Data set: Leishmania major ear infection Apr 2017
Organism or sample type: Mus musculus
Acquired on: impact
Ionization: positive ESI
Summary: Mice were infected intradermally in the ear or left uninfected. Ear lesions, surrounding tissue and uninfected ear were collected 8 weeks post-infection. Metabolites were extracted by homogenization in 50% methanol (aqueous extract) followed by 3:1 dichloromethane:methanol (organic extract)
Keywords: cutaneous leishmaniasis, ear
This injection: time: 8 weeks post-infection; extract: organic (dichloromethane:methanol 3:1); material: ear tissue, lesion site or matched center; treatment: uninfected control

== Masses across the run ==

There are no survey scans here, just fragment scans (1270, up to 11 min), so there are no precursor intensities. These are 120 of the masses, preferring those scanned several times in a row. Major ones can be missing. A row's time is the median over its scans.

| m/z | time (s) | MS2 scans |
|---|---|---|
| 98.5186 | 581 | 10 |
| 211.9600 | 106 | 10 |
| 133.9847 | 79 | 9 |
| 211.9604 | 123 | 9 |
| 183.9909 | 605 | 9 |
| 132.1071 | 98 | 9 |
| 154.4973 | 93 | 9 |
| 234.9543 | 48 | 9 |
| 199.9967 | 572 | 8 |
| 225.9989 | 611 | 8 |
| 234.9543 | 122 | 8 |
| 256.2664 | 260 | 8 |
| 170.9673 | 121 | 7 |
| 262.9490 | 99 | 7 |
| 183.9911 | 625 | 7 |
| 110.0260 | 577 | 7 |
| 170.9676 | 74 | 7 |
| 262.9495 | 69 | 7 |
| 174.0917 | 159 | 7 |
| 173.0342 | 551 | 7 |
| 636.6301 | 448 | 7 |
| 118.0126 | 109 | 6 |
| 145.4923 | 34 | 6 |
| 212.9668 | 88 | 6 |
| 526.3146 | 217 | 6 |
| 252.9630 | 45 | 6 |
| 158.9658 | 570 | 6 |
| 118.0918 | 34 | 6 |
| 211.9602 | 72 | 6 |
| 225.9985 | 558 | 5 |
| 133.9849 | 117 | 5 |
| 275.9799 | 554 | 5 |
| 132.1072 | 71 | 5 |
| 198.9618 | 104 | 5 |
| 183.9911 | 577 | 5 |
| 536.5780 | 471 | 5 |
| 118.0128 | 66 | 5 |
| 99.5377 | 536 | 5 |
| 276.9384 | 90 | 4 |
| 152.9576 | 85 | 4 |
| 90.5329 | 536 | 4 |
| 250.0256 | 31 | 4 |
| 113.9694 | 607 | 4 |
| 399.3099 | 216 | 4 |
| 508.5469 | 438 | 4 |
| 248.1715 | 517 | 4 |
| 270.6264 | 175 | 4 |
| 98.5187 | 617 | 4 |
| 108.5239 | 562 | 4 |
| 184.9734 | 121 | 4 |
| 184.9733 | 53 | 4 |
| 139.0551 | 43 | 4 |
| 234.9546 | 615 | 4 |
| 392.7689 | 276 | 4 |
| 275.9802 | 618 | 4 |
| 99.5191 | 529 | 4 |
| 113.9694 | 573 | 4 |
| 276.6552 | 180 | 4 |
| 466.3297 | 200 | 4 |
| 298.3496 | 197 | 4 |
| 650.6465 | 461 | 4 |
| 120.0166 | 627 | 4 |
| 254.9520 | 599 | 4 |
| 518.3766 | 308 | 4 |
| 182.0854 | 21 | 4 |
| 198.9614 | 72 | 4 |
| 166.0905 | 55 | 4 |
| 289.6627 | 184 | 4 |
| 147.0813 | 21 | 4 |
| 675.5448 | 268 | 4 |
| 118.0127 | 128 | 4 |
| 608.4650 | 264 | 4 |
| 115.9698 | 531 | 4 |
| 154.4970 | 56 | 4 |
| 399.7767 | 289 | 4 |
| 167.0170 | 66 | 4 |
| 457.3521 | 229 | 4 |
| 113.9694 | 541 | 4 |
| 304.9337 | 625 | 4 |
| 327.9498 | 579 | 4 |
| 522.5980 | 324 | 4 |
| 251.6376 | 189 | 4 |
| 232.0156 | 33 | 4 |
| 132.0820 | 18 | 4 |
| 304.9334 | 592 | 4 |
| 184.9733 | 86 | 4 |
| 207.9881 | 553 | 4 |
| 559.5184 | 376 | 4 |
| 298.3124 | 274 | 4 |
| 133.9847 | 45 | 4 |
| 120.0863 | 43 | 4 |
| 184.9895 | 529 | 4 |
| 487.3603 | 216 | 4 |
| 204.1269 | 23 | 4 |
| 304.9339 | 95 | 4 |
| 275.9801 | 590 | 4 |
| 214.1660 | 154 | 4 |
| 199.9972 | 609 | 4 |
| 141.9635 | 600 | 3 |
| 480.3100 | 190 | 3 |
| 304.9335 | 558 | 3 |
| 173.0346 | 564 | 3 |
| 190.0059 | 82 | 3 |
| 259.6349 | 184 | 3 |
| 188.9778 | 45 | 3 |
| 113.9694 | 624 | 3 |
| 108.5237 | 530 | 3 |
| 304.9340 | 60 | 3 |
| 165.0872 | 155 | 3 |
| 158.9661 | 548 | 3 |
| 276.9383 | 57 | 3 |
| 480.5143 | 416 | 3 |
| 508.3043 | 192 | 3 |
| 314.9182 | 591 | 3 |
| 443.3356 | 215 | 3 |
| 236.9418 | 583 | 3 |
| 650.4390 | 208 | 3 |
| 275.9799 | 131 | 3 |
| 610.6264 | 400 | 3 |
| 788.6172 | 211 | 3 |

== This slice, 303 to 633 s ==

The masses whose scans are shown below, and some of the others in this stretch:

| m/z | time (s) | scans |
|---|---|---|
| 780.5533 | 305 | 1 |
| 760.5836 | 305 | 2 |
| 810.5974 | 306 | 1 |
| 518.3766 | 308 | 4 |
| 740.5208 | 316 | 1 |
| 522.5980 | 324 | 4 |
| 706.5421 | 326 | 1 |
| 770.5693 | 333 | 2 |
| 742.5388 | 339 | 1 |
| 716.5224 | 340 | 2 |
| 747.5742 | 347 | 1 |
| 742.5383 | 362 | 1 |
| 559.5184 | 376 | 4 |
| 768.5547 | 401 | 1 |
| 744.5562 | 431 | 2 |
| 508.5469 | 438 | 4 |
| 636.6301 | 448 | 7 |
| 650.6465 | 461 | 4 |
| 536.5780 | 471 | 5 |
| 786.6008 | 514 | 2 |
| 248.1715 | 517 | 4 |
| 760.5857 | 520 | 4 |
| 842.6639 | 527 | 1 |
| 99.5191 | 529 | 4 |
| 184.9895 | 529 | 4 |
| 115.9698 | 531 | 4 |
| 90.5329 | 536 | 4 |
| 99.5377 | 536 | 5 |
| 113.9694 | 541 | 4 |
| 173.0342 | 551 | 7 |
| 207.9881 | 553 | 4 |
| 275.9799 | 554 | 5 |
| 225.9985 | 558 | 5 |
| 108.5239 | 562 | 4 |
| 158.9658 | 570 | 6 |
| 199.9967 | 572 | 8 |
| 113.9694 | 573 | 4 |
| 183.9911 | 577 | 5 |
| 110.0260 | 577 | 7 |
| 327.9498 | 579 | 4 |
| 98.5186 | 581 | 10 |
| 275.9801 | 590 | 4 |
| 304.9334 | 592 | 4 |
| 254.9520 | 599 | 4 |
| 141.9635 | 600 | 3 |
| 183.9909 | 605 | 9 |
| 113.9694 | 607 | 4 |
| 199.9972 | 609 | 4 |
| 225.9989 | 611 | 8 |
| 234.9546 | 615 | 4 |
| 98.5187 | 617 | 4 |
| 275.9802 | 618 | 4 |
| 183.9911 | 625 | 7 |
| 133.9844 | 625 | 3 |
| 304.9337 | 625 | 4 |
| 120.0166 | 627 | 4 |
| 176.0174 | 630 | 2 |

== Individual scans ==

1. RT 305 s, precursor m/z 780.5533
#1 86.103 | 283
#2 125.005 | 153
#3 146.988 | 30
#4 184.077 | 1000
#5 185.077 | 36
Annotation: Ion formula C42H80NNaO8P+; adduct and structure open. Class: Glycerophospholipids. Another ion of the same compound would help confirm this.
Annotated peaks:
  184.077 C12H10NO+

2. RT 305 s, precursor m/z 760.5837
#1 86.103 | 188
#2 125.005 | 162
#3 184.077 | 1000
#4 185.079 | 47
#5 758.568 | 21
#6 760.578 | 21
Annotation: [M+H]+ of PC 34:1, C42H82NO8P; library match, given at the level the spectrum supports. Sum composition; the individual chains are not resolved. (phosphatidylcholine).
Annotated peaks:
  760.578 C42H83NO8P+ (precursor)
  184.077 C12H10NO+

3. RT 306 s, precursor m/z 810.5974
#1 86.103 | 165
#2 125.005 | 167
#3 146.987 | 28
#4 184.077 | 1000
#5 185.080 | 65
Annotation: Ion C46H85NO8P+, likely [M+H]+ of C46H84NO8P; structure open. Class: Glycerophospholipids.
Annotated peaks:
  184.077 C12H10NO+

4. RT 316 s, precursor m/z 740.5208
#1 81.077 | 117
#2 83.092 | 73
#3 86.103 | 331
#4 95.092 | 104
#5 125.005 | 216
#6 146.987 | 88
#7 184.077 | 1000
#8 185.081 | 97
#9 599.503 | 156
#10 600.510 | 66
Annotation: Ion formula C41H75NO8P+; adduct and structure open. Class: Glycerophospholipids.
Annotated peaks:
  600.510 C35H71NO4P+
  599.503 C39H67O4+
  184.077 C12H10NO+

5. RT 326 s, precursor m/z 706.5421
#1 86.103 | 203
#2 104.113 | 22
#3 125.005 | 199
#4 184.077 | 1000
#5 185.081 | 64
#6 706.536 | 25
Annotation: Ion C38H77NO8P+, likely [M+H]+ of C38H76NO8P; structure open. Class: Glycerophospholipids.
Annotated peaks:
  706.536 C38H77NO8P+ (precursor)
  184.077 C12H10NO+

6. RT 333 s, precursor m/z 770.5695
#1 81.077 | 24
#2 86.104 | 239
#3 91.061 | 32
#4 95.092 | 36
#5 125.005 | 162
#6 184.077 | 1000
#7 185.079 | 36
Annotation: Ion C43H81NO8P+, likely [M+H]+ of C43H80NO8P; structure open.
Annotated peaks:
  184.077 C12H10NO+

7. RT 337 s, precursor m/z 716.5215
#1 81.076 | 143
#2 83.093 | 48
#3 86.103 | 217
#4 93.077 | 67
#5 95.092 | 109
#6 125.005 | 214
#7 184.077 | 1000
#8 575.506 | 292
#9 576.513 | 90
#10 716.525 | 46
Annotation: Ion formula C39H75NO8P+; adduct and structure open. Class: Glycerophospholipids.
Annotated peaks:
  716.525 C39H75NO8P+ (precursor)
  576.513 C33H71NO4P+
  575.506 C37H67O4+
  184.077 C12H10NO+

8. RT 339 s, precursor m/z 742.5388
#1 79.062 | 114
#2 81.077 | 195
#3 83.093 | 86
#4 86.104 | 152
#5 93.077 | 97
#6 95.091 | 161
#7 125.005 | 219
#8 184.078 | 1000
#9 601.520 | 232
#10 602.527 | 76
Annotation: Ion formula C41H77NO8P+; adduct and structure open. Class: Glycerophospholipids.
Annotated peaks:
  602.527 C35H73NO4P+
  601.520 C39H69O4+
  184.078 C12H10NO+

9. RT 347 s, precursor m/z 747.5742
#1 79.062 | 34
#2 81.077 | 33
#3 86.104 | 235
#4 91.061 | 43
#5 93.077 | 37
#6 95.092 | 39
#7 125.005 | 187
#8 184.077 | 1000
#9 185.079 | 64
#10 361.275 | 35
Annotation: A weak lead: PC 33:1, C41H80NO8P, [M+H]+. What was isolated is the M+1 isotope of that ion.

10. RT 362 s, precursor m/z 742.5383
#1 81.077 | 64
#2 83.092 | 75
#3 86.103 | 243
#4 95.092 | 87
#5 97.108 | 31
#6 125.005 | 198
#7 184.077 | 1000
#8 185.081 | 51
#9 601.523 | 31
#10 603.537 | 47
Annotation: Ion C41H77NO8P+, likely [M+H]+ of C41H76NO8P; structure open. Class: Glycerophospholipids.
Annotated peaks:
  603.537 C39H71O4+
  184.077 C12H10NO+

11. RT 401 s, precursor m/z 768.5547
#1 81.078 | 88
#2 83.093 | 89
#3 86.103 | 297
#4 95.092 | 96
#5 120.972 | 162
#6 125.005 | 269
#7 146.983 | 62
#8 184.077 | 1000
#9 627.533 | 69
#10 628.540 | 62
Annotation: Ion formula C43H79NO8P+; adduct and structure open. Class: Glycerophospholipids.
Annotated peaks:
  628.540 C37H75NO4P+
  627.533 C41H71O4+
  184.077 C12H10NO+
  146.983 C4H4O4P+

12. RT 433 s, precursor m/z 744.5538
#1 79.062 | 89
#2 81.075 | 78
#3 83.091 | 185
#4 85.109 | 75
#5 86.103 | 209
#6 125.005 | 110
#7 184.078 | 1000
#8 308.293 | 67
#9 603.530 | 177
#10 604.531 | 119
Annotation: Ion formula C41H79NO8P+; adduct and structure open. Class: Glycerophospholipids.
Annotated peaks:
  604.531 C38H70NO4+
  308.293 C20H38NO+
  184.078 C12H10NO+

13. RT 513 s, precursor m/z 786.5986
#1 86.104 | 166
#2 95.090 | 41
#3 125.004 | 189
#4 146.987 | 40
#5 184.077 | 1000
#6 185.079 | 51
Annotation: Ion formula C44H85NO8P+; adduct and structure open. Class: Glycerophospholipids.
Annotated peaks:
  184.077 C12H10NO+

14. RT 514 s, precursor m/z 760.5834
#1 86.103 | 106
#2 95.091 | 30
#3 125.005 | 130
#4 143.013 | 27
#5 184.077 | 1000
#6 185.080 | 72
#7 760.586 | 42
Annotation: Ion C42H83NO8P+, likely [M+H]+ of C42H82NO8P; structure open. Class: Glycerophospholipids.
Annotated peaks:
  760.586 C42H83NO8P+ (precursor)
  184.077 C12H10NO+

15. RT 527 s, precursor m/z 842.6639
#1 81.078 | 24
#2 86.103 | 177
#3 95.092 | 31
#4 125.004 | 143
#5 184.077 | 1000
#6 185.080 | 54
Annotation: Ion C48H93NO8P+, likely [M+H]+ of C48H92NO8P; structure open. Class: Glycerophospholipids.
Annotated peaks:
  184.077 C12H10NO+

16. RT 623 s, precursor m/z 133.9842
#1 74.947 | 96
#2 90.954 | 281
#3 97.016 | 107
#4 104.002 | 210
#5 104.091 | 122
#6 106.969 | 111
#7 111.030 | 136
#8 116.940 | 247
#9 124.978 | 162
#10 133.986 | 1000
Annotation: Unassigned.

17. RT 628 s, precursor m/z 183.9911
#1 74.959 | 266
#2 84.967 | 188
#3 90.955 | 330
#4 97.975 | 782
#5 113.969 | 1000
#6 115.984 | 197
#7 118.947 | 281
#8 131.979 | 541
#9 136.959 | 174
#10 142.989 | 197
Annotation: Reads as inorganic or metal-containing ion.

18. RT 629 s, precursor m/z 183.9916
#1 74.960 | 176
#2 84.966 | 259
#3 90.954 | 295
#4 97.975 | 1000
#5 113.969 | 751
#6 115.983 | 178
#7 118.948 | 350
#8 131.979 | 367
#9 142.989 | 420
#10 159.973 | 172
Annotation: Reads as inorganic or metal-containing ion.

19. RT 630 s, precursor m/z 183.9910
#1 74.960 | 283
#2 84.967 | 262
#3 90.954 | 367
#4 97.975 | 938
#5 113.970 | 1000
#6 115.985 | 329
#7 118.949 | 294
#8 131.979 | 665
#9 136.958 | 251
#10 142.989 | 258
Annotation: Reads as inorganic or metal-containing ion.

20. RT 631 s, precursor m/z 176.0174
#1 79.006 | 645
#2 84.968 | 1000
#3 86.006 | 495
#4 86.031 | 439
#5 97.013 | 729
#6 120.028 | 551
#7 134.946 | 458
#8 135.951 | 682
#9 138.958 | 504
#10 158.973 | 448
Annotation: Not annotated.

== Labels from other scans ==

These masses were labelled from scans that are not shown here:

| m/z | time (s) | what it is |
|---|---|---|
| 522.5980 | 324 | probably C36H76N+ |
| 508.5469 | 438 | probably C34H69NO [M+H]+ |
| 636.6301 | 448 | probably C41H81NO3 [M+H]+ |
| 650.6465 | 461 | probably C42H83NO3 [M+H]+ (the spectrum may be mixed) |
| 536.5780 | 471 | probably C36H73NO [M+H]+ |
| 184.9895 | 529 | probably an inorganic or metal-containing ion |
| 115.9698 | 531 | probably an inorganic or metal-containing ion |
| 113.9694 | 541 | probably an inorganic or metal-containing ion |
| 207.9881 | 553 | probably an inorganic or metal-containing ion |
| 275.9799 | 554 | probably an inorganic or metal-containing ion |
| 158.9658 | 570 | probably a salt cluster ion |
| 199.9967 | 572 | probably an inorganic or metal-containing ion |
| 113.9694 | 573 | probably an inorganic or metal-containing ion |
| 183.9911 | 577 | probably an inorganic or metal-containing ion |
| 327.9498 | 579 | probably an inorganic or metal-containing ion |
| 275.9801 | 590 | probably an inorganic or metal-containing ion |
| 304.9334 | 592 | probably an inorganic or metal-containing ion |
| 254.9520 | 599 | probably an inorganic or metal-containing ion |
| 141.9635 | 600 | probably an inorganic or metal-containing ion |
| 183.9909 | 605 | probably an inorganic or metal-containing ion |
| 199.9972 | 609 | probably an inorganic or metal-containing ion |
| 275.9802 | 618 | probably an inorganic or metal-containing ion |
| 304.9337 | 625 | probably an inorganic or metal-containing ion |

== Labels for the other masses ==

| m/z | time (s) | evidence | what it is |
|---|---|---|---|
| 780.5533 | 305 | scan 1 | probably C42H80NNaO8P+ |
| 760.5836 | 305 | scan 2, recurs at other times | putatively PC 34:1, C42H82NO8P [M+H]+ (perhaps background, or a peak's tail) |
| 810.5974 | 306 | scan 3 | probably C46H84NO8P [M+H]+ |
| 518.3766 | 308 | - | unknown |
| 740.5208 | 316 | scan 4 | C41H75NO8P+ |
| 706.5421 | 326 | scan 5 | probably C38H76NO8P [M+H]+ |
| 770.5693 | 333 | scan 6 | probably C43H80NO8P [M+H]+ |
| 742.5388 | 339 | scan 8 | C41H77NO8P+ |
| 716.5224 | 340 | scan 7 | C39H75NO8P+ |
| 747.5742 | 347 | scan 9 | perhaps an isotope peak of C41H81NO8P+ |
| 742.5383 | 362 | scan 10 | probably C41H76NO8P [M+H]+ |
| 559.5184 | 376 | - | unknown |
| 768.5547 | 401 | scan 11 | C43H79NO8P+ |
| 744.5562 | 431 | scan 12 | C41H79NO8P+ |
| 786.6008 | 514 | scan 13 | C44H85NO8P+ |
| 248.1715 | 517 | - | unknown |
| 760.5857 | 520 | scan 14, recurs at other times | probably C42H82NO8P [M+H]+ (perhaps background, or a peak's tail) |
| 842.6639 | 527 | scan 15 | probably C48H92NO8P [M+H]+ |
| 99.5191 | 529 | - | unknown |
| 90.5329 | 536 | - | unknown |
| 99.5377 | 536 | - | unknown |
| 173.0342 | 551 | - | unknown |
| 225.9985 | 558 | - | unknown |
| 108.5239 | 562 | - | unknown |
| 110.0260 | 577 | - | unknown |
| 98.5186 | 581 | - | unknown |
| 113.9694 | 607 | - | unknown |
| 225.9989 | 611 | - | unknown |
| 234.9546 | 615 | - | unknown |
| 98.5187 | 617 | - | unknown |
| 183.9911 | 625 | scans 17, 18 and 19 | probably an inorganic or metal-containing ion |
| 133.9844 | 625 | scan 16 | unknown |
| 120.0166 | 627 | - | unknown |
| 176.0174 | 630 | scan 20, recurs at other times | unknown (perhaps background, or a peak's tail) |